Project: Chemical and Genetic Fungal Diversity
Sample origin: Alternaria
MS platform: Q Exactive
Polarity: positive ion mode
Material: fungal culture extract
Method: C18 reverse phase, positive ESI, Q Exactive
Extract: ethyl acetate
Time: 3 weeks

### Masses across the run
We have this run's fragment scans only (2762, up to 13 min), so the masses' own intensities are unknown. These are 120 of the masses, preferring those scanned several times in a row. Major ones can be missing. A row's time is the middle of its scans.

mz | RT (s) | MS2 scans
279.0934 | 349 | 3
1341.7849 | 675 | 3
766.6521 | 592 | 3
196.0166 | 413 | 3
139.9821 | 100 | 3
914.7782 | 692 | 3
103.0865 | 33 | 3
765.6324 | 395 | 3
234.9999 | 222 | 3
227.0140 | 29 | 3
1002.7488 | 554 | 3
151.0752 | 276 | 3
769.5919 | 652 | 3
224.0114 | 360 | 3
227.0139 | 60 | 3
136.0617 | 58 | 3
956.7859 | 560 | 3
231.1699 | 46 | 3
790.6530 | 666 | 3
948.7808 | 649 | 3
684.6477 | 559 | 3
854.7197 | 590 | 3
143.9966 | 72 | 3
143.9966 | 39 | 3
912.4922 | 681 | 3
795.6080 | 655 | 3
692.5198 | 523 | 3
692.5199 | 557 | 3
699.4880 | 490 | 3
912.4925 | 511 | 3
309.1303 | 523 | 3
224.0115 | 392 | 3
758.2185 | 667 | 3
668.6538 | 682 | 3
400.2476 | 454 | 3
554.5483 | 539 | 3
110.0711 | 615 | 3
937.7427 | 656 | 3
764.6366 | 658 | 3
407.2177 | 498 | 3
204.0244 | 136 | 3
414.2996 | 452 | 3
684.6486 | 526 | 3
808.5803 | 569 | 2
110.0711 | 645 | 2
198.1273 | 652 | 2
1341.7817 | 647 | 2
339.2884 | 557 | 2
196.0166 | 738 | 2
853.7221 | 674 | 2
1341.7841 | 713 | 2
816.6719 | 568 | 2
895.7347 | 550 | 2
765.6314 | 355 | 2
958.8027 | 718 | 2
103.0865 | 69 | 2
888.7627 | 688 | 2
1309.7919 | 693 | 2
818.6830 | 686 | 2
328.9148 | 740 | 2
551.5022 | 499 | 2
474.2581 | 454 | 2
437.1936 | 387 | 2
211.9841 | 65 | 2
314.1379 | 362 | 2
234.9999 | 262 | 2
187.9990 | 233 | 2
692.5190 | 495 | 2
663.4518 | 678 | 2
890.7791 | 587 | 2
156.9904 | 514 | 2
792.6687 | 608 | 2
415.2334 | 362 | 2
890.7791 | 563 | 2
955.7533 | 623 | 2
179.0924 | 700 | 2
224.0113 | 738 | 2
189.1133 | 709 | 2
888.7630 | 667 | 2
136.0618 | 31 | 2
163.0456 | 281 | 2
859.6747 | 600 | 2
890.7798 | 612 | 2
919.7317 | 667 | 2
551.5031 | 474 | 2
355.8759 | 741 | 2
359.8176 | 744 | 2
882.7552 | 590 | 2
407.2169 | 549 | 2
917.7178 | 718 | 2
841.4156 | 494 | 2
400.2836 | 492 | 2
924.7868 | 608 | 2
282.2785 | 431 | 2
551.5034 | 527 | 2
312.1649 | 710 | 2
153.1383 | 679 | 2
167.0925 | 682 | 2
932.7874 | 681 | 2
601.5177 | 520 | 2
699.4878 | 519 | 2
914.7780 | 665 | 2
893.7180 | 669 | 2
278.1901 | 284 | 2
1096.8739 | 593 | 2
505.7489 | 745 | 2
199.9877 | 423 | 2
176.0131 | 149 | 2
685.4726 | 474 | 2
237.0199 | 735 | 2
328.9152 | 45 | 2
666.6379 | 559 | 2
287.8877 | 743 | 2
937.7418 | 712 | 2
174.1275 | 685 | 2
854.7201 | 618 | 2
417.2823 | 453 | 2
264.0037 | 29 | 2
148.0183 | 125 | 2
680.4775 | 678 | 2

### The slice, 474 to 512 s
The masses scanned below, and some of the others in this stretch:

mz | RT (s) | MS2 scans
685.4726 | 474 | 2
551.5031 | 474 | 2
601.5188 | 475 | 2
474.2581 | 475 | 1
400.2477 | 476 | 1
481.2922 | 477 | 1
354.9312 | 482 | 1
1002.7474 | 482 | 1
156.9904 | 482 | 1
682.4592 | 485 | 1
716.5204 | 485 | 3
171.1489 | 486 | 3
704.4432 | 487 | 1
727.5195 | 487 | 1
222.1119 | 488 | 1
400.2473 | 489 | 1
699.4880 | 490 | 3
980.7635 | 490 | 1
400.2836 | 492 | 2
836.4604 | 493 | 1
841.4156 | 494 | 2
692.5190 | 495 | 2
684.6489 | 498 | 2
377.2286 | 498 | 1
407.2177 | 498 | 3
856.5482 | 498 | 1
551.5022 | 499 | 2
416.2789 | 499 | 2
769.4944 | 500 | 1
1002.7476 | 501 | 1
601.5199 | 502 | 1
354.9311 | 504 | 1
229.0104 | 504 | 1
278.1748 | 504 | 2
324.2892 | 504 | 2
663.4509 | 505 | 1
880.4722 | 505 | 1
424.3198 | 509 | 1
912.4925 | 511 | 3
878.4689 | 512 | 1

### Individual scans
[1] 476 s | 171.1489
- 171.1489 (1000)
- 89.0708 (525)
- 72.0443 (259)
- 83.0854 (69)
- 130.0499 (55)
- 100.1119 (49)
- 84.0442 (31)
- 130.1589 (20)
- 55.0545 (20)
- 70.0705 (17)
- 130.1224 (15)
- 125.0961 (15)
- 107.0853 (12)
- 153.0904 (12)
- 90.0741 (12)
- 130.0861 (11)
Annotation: Ion C9H19N2O+, likely [M+H]+ of C9H18N2O; structure open. Confidence 0.92.
Possible structures for C9H18N2O [M+H]+ (probability): 3-Cyclohexyl-1,1-dimethylurea, CN(C)C(=O)NC1CCCCC1 (14%) | something else (86%)
Annotated peaks: 171.1489: C9H19N2O+ precursor | 100.1119: C6H14N+ (C3H5NO lost) | 89.0708: C3H9N2O+ (C6H10 lost) | 84.0442: C4H6NO+ (C5H13N lost) | 83.0854: C6H11+ (C3H8N2O lost) | 72.0443: C3H6NO+ (C6H13N lost)

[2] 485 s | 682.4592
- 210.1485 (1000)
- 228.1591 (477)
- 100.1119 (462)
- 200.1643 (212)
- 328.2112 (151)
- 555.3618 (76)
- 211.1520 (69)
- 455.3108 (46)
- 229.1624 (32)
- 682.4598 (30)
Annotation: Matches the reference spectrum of Enniatin A. Formula C36H63N3O9, ion [M+H]+, structure N1(C)C(=O)C(C(C)C)OC(=O)C(C(C)CC)N(C)C(=O)C(C(C)C)OC(=O)C(C(C)CC)N(C)C(=O)C(C(C)C)OC(=O)C1C(C)CC. No standard was run, so an isomer is possible. Belongs to Peptidomimetics.
Annotated peaks: 682.4598: C36H64N3O9+ precursor | 555.3618: C29H51N2O8+ | 455.3108: C24H43N2O6+ | 328.2112: C17H30NO5+ | 228.1591: C12H22NO3+ | 210.1485: C12H20NO2+ | 200.1643: C11H22NO2+ | 100.1119: C6H14N+

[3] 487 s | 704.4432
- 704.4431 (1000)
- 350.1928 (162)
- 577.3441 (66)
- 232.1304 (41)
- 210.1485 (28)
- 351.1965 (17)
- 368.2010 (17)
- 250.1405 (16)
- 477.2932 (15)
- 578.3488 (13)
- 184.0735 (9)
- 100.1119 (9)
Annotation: Appears at about the same time as scan 2, and together they fit one molecule, C36H63N3O9, as [M+H]+ there and [M+Na]+ here. Neutral formula C36H63N3O9 ([M+Na]+); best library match Enniatin A, SMILES CCC(C)C1C(=O)OC(C(C)C)C(=O)N(C)C(C(C)CC)C(=O)OC(C(C)C)C(=O)N(C)C(C(C)CC)C(=O)OC(C(C)C)C(=O)N1C. Stereochemistry is not determined. Belongs to Organic acids and derivatives / Peptidomimetics.
Annotated peaks: 704.4431: C36H63N3NaO9+ precursor | 577.3441: C29H50N2NaO8+ | 232.1304: C12H19NNaO2+ | 210.1485: C12H20NO2+

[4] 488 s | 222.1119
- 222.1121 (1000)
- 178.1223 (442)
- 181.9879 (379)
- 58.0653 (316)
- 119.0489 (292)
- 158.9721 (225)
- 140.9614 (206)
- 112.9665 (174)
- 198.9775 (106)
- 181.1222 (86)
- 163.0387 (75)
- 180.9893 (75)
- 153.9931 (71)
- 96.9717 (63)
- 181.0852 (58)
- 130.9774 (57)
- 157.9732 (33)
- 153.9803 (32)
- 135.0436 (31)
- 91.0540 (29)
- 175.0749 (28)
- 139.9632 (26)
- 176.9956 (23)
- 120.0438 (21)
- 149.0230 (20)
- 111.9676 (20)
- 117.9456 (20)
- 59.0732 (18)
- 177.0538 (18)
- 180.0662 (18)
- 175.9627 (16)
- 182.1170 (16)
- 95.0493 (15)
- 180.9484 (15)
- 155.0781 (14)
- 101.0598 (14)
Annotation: The ion is C12H16NO3+. A better scan would help confirm this.

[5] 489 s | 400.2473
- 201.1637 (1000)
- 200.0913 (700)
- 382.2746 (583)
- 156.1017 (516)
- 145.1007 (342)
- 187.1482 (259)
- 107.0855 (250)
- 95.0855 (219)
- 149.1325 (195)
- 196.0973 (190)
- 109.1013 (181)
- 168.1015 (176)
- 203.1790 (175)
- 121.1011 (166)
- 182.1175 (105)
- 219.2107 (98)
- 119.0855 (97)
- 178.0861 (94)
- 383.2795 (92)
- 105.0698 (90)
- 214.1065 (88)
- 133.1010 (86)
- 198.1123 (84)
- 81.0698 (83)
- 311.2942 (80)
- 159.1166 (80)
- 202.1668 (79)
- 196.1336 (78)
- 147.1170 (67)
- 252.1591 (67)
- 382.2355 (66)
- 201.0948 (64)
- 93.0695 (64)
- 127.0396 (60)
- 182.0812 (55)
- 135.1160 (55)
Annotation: Ion C24H34NO4+, likely [M+H]+ of C24H33NO4; structure open. Confidence 0.96.
Possible structures for C24H33NO4 [M+H]+ (probability): CC=CC=CC1C=CC2CC(C)CCC2C1(C)C(=O)C1C(=O)NC(C(C)O)C1=O (17%) | CC=CC=CC1C=CC2CC(C)CCC2C1(C)C(=O)C1=C(O)C(CO)N(C)C1=O (in silico) (7%) | something else (76%)
Annotated peaks: 382.2355: C24H32NO3+ (H2O lost) | 252.1591: C14H22NO3+ | 219.2107: C16H27+ | 214.1065: C10H16NO4+ | 203.1790: C15H23+ | 201.1637: C15H21+ | 200.0913: C9H14NO4+ | 198.1123: C10H16NO3+ | 196.1336: C11H18NO2+ | 196.0973: C10H14NO3+ | 187.1482: C14H19+ | 182.1175: C10H16NO2+ | 182.0812: C9H12NO3+ | 178.0861: C10H12NO2+ | 168.1015: C9H14NO2+ | 159.1166: C12H15+ | 156.1017: C8H14NO2+ | 149.1325: C11H17+ | 147.1170: C11H15+ | 145.1007: C11H13+ | 135.1160: C10H15+ | 133.1010: C10H13+ | 127.0396: C6H7O3+ | 121.1011: C9H13+ | 119.0855: C9H11+ | 109.1013: C8H13+ | 107.0855: C8H11+ | 105.0698: C8H9+ | 95.0855: C7H11+ | 93.0695: C7H9+ | 81.0698: C6H9+

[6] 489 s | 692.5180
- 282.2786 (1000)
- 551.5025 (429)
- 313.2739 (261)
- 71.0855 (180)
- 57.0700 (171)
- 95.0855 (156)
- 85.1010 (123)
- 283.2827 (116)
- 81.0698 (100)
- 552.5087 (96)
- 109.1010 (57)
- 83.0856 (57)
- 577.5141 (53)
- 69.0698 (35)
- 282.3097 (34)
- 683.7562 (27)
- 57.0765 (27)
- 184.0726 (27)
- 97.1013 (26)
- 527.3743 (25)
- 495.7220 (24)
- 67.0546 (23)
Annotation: PE 32:0, C37H74NO8P, [M+H]+; phosphatidylethanolamine by its class-specific fragments.
Annotated peaks: 551.5025: C35H67O4+ | 313.2739: C19H37O3+ | 282.2786: C18H36NO+ | 109.1010: C8H13+ | 95.0855: C7H11+ | 85.1010: C6H13+ | 83.0856: C6H11+ | 81.0698: C6H9+ | 71.0855: C5H11+ | 57.0700: C4H9+

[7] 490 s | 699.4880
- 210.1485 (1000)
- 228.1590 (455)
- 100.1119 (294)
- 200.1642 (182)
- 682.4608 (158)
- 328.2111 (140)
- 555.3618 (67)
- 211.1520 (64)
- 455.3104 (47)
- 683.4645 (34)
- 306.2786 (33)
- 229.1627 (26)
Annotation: Comes out with scan 2, and together they fit one molecule, C36H63N3O9, as [M+H]+ there and [M+NH4]+ here. [M+NH4]+ of Enniatin A (C36H63N3O9); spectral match. CCC(C)C1C(=O)OC(C(C)C)C(=O)N(C)C(C(C)CC)C(=O)OC(C(C)C)C(=O)N(C)C(C(C)CC)C(=O)OC(C(C)C)C(=O)N1C No standard was run, so an isomer is possible. (Organic acids and derivatives > Peptidomimetics).
Annotated peaks: 682.4608: C36H64N3O9+ (NH3 lost) | 555.3618: C29H51N2O8+ | 455.3104: C24H43N2O6+ | 328.2111: C17H30NO5+ | 228.1590: C12H22NO3+ | 210.1485: C12H20NO2+ | 200.1642: C11H22NO2+ | 100.1119: C6H14N+

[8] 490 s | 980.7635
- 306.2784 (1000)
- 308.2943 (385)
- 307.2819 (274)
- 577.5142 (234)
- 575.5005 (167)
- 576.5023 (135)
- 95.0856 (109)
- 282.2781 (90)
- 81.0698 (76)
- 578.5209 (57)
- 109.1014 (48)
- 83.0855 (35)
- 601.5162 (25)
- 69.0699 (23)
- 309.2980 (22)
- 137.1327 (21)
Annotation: By mass alone: 95.0856 C7H11+, 81.0698 C6H9+. No confident formula. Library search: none.

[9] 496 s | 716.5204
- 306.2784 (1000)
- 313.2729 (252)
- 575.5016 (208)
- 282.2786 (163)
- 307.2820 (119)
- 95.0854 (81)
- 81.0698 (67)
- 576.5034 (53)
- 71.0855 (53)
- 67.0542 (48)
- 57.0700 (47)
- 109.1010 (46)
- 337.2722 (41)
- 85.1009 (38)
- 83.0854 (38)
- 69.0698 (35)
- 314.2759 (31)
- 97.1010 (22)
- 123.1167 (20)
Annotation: [M+H]+ of PE 34:2, C39H74NO8P. Confidence 0.94.
Annotated peaks: 575.5016: C37H67O4+ | 337.2722: C21H37O3+ | 313.2729: C19H37O3+ | 306.2784: C20H36NO+ | 282.2786: C18H36NO+ | 109.1010: C8H13+ | 95.0854: C7H11+ | 81.0698: C6H9+ | 71.0855: C5H11+ | 67.0542: C5H7+ | 57.0700: C4H9+

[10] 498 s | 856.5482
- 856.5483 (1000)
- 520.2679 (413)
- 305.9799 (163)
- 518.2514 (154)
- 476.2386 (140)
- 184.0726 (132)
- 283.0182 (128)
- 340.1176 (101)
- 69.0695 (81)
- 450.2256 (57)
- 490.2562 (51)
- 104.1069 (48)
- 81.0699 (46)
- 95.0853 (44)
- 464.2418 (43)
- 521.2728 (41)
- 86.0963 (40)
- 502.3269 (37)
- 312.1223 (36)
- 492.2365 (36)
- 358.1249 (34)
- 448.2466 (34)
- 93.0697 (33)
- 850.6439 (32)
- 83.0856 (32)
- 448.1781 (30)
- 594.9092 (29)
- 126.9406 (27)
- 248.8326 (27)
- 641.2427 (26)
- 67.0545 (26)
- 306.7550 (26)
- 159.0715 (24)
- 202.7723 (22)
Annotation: By mass alone: 104.1069 C5H14NO+, 95.0853 C7H11+, 93.0697 C7H9+, 86.0963 C5H12N+, 83.0856 C6H11+, 81.0699 C6H9+, 69.0695 C5H9+, 67.0545 C5H7+. No confident formula. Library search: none.

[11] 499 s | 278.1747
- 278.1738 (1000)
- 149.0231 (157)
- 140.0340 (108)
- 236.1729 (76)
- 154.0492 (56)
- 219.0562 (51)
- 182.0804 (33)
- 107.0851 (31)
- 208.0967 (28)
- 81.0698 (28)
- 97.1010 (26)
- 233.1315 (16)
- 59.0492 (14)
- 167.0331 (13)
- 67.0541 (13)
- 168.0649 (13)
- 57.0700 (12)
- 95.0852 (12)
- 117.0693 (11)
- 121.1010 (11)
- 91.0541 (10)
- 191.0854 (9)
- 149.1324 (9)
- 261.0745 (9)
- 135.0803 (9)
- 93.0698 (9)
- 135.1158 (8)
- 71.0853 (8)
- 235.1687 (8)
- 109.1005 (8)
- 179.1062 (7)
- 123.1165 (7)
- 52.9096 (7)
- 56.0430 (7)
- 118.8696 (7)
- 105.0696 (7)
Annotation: Ion C16H24NO3+, likely [M+H]+ of C16H23NO3; structure open. Confidence 0.97.
Possible structures for C16H23NO3 [M+H]+ (probability): Cordypyridone B, C=CC1(C)CC(C)CC(C)C1c1c(O)ccn(O)c1=O (8%) | CC1CC(C)C2c3c(ccn(O)c3=O)OC(C)C2(C)C1 (5%) | Hypocrellutin A, CC1CC(C)C2c3c(ccn(O)c3=O)OC(C)(C1)C2C (5%) | C=CCC1CC(C)CC(C)C1c1c(O)ccn(O)c1=O (5%) | something else (77%)
Annotated peaks: 278.1738: C16H24NO3+ precursor | 235.1687: C15H23O2+ (HNCO lost) | 208.0967: C11H14NO3+ (C5H10 lost) | 182.0804: C9H12NO3+ (C7H12 lost) | 179.1062: C11H15O2+ (C5H9NO lost) | 168.0649: C8H10NO3+ | 154.0492: C7H8NO3+ | 149.1324: C11H17+ | 149.0231: C8H5O3+ | 140.0340: C6H6NO3+ | 135.1158: C10H15+ | 135.0803: C9H11O+ | 123.1165: C9H15+ | 121.1010: C9H13+ | 117.0693: C9H9+ | 109.1005: C8H13+ | 107.0851: C8H11+ | 105.0696: C8H9+ | 97.1010: C7H13+ | 95.0852: C7H11+ | 93.0698: C7H9+ | 91.0541: C7H7+ | 81.0698: C6H9+ | 71.0853: C5H11+ | 67.0541: C5H7+ | 59.0492: C3H7O+ | 57.0700: C4H9+

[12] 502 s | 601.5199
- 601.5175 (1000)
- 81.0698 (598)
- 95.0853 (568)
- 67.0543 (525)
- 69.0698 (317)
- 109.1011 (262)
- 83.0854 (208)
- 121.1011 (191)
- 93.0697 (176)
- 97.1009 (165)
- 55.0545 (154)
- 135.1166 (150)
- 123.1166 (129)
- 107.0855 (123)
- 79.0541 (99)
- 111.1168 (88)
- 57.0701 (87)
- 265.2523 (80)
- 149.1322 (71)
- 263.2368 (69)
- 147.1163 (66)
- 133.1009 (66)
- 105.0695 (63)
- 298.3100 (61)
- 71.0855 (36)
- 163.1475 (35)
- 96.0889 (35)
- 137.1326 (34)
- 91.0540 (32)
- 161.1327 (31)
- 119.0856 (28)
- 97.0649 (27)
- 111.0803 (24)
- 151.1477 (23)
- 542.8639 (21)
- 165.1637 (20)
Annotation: Ion C39H69O4+, likely [M+H-H2O]+ of C39H70O5; structure open. Confidence 0.91. Likely class: Glycerolipids.
Annotated peaks: 601.5175: C39H69O4+ precursor | 265.2523: C18H33O+ | 263.2368: C18H31O+ | 163.1475: C12H19+ | 161.1327: C12H17+ | 149.1322: C11H17+ | 147.1163: C11H15+ | 137.1326: C10H17+ | 135.1166: C10H15+ | 133.1009: C10H13+ | 123.1166: C9H15+ | 121.1011: C9H13+ | 119.0856: C9H11+ | 111.1168: C8H15+ | 111.0803: C7H11O+ | 109.1011: C8H13+ | 107.0855: C8H11+ | 105.0695: C8H9+ | 97.1009: C7H13+ | 97.0649: C6H9O+ | 95.0853: C7H11+ | 93.0697: C7H9+ | 91.0540: C7H7+ | 83.0854: C6H11+ | 81.0698: C6H9+ | 79.0541: C6H7+ | 71.0855: C5H11+ | 69.0698: C5H9+ | 67.0543: C5H7+ | 57.0701: C4H9+ | 55.0545: C4H7+

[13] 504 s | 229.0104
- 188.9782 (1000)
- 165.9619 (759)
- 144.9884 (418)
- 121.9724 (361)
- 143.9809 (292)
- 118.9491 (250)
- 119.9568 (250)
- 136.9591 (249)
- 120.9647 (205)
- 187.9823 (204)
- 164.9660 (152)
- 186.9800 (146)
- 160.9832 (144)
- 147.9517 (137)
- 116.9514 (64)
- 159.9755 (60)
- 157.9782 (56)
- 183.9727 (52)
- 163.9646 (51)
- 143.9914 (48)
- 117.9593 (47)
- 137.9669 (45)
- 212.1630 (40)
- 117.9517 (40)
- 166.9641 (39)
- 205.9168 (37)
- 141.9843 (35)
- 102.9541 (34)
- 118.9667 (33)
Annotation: Likely inorganic or metal-containing ion. Confidence 0.80.

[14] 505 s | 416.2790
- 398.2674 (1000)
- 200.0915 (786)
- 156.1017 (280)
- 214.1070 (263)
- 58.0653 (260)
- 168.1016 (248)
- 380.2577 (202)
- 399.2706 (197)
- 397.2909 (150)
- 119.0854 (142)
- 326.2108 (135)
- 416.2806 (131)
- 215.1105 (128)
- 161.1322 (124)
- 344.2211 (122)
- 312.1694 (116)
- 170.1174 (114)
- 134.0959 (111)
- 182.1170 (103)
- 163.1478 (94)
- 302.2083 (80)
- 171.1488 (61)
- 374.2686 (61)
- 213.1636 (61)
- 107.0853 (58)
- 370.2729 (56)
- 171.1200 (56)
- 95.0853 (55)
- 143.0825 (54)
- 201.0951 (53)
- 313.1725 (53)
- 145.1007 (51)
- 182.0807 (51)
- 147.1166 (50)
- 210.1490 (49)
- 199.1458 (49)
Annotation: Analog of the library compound (CCC(C)c1c(O)c(C(=O)C2C3C(C)CC(C)CC3C=CC2C2(C)OC2C)c(O)n1C); mass difference -14.0157, -CH2. Formula C25H37NO4, [M+H]+. The scaffold is a hypothesis.
Annotated peaks: 416.2806: C25H38NO4+ precursor | 398.2674: C25H36NO3+ (H2O lost) | 380.2577: C25H34NO2+ (2 H2O lost) | 374.2686: C23H36NO3+ (C2H2O lost) | 370.2729: C24H36NO2+ (CH2O2 lost) | 344.2211: C21H30NO3+ (C4H8O lost) | 326.2108: C21H28NO2+ (C4H10O2 lost) | 214.1070: C10H16NO4+ | 213.1636: C16H21+ | 210.1490: C12H20NO2+ | 200.0915: C9H14NO4+ | 182.1170: C10H16NO2+ | 182.0807: C9H12NO3+ | 170.1174: C9H16NO2+ | 168.1016: C9H14NO2+ | 163.1478: C12H19+ | 161.1322: C12H17+ | 156.1017: C8H14NO2+ | 147.1166: C11H15+ | 145.1007: C11H13+ | 119.0854: C9H11+ | 107.0853: C8H11+ | 95.0853: C7H11+

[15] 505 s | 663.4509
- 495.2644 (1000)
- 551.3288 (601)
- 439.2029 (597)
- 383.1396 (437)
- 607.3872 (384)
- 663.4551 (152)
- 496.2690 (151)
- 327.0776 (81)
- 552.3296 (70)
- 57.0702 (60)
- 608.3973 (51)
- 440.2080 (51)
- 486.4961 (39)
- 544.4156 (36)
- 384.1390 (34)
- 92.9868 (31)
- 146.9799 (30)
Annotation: Likely Tris(2,4-di-tert-butylphenyl)phosphate, CC(C)(C)c1ccc(OP(=O)(Oc2ccc(C(C)(C)C)cc2C(C)(C)C)Oc2ccc(C(C)(C)C)cc2C(C)(C)C)c(C(C)(C)C)c1 or a close isomer (C42H63O4P, [M+H]+). Confidence 0.75. Likely class: Organic phosphoric acids and derivatives.
Possible structures for C42H63O4P [M+H]+ (probability): Tris(2,4-di-tert-butylphenyl)phosphate, CC(C)(C)c1ccc(OP(=O)(Oc2ccc(C(C)(C)C)cc2C(C)(C)C)Oc2ccc(C(C)(C)C)cc2C(C)(C)C)c(C(C)(C)C)c1 (42%) | something else (58%)
Annotated peaks: 663.4551: C42H64O4P+ precursor | 551.3288: C34H48O4P+ | 495.2644: C30H40O4P+ | 439.2029: C26H32O4P+ | 383.1396: C22H24O4P+ | 327.0776: C18H16O4P+ | 57.0702: C4H9+

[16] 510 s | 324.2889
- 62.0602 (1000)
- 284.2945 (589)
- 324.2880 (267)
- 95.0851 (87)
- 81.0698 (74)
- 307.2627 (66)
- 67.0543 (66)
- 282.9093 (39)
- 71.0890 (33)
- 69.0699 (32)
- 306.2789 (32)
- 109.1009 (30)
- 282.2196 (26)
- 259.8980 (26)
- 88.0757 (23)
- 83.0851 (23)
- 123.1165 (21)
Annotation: Fragments are those of a N-acylethanolamine. Mass fits NAE 18:2, C20H37NO2, as [M+H]+.
Annotated peaks: 324.2880: C20H38NO2+ precursor | 307.2627: C20H35O2+ (NH3 lost) | 95.0851: C7H11+ | 81.0698: C6H9+ | 67.0543: C5H7+ | 62.0602: C2H8NO+

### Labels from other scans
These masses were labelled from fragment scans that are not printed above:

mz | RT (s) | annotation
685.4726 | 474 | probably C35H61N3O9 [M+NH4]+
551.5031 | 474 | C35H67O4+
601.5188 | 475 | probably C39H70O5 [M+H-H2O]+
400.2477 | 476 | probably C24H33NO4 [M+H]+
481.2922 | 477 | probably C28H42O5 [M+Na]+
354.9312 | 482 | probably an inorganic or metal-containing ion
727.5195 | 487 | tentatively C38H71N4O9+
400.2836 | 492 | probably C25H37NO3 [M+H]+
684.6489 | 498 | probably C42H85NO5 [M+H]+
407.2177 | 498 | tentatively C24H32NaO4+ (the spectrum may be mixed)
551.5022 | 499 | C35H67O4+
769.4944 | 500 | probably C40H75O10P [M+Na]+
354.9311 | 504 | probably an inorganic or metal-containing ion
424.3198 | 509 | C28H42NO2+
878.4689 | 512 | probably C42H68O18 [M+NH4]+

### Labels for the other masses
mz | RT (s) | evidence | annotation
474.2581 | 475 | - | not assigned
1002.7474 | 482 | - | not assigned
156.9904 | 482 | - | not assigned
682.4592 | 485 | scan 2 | putatively Enniatin A or an isomer, C36H63N3O9 [M+H]+
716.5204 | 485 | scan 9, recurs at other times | PE 34:2, C39H74NO8P [M+H]+ (perhaps background, or a peak's tail)
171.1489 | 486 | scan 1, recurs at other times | probably C9H18N2O [M+H]+ (perhaps background, or a peak's tail)
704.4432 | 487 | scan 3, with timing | probably [M+Na]+ of the molecule that gives 682.4592 (putatively Enniatin A or an isomer)
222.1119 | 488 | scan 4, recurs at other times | probably C12H16NO3+ (perhaps background, or a peak's tail)
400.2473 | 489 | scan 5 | probably C24H33NO4 [M+H]+
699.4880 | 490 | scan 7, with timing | probably [M+NH4]+ of the molecule that gives 682.4592 (putatively Enniatin A or an isomer)
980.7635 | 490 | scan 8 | not assigned
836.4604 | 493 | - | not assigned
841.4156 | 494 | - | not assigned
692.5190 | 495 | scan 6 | PE 32:0, C37H74NO8P [M+H]+
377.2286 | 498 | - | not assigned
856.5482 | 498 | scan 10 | not assigned
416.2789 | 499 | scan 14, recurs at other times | probably C25H37NO4 [M+H]+ (perhaps background, or a peak's tail)
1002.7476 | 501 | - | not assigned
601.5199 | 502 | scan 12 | probably C39H70O5 [M+H-H2O]+
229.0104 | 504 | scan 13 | probably an inorganic or metal-containing ion
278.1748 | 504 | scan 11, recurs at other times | probably C16H23NO3 [M+H]+ (perhaps background, or a peak's tail)
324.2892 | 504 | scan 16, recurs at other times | NAE 18:2, C20H37NO2 [M+H]+ (perhaps background, or a peak's tail)
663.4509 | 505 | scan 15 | likely Tris(2,4-di-tert-butylphenyl)phosphate or an isomer, C42H63O4P [M+H]+, usually a lab contaminant
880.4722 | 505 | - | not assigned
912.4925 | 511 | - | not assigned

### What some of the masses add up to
- At 485 s, 3 masses probably come from one molecule, putatively Enniatin A or an isomer (C36H63N3O9): 682.4592 [M+H]+, 704.4432 [M+Na]+ and 699.4880 [M+NH4]+.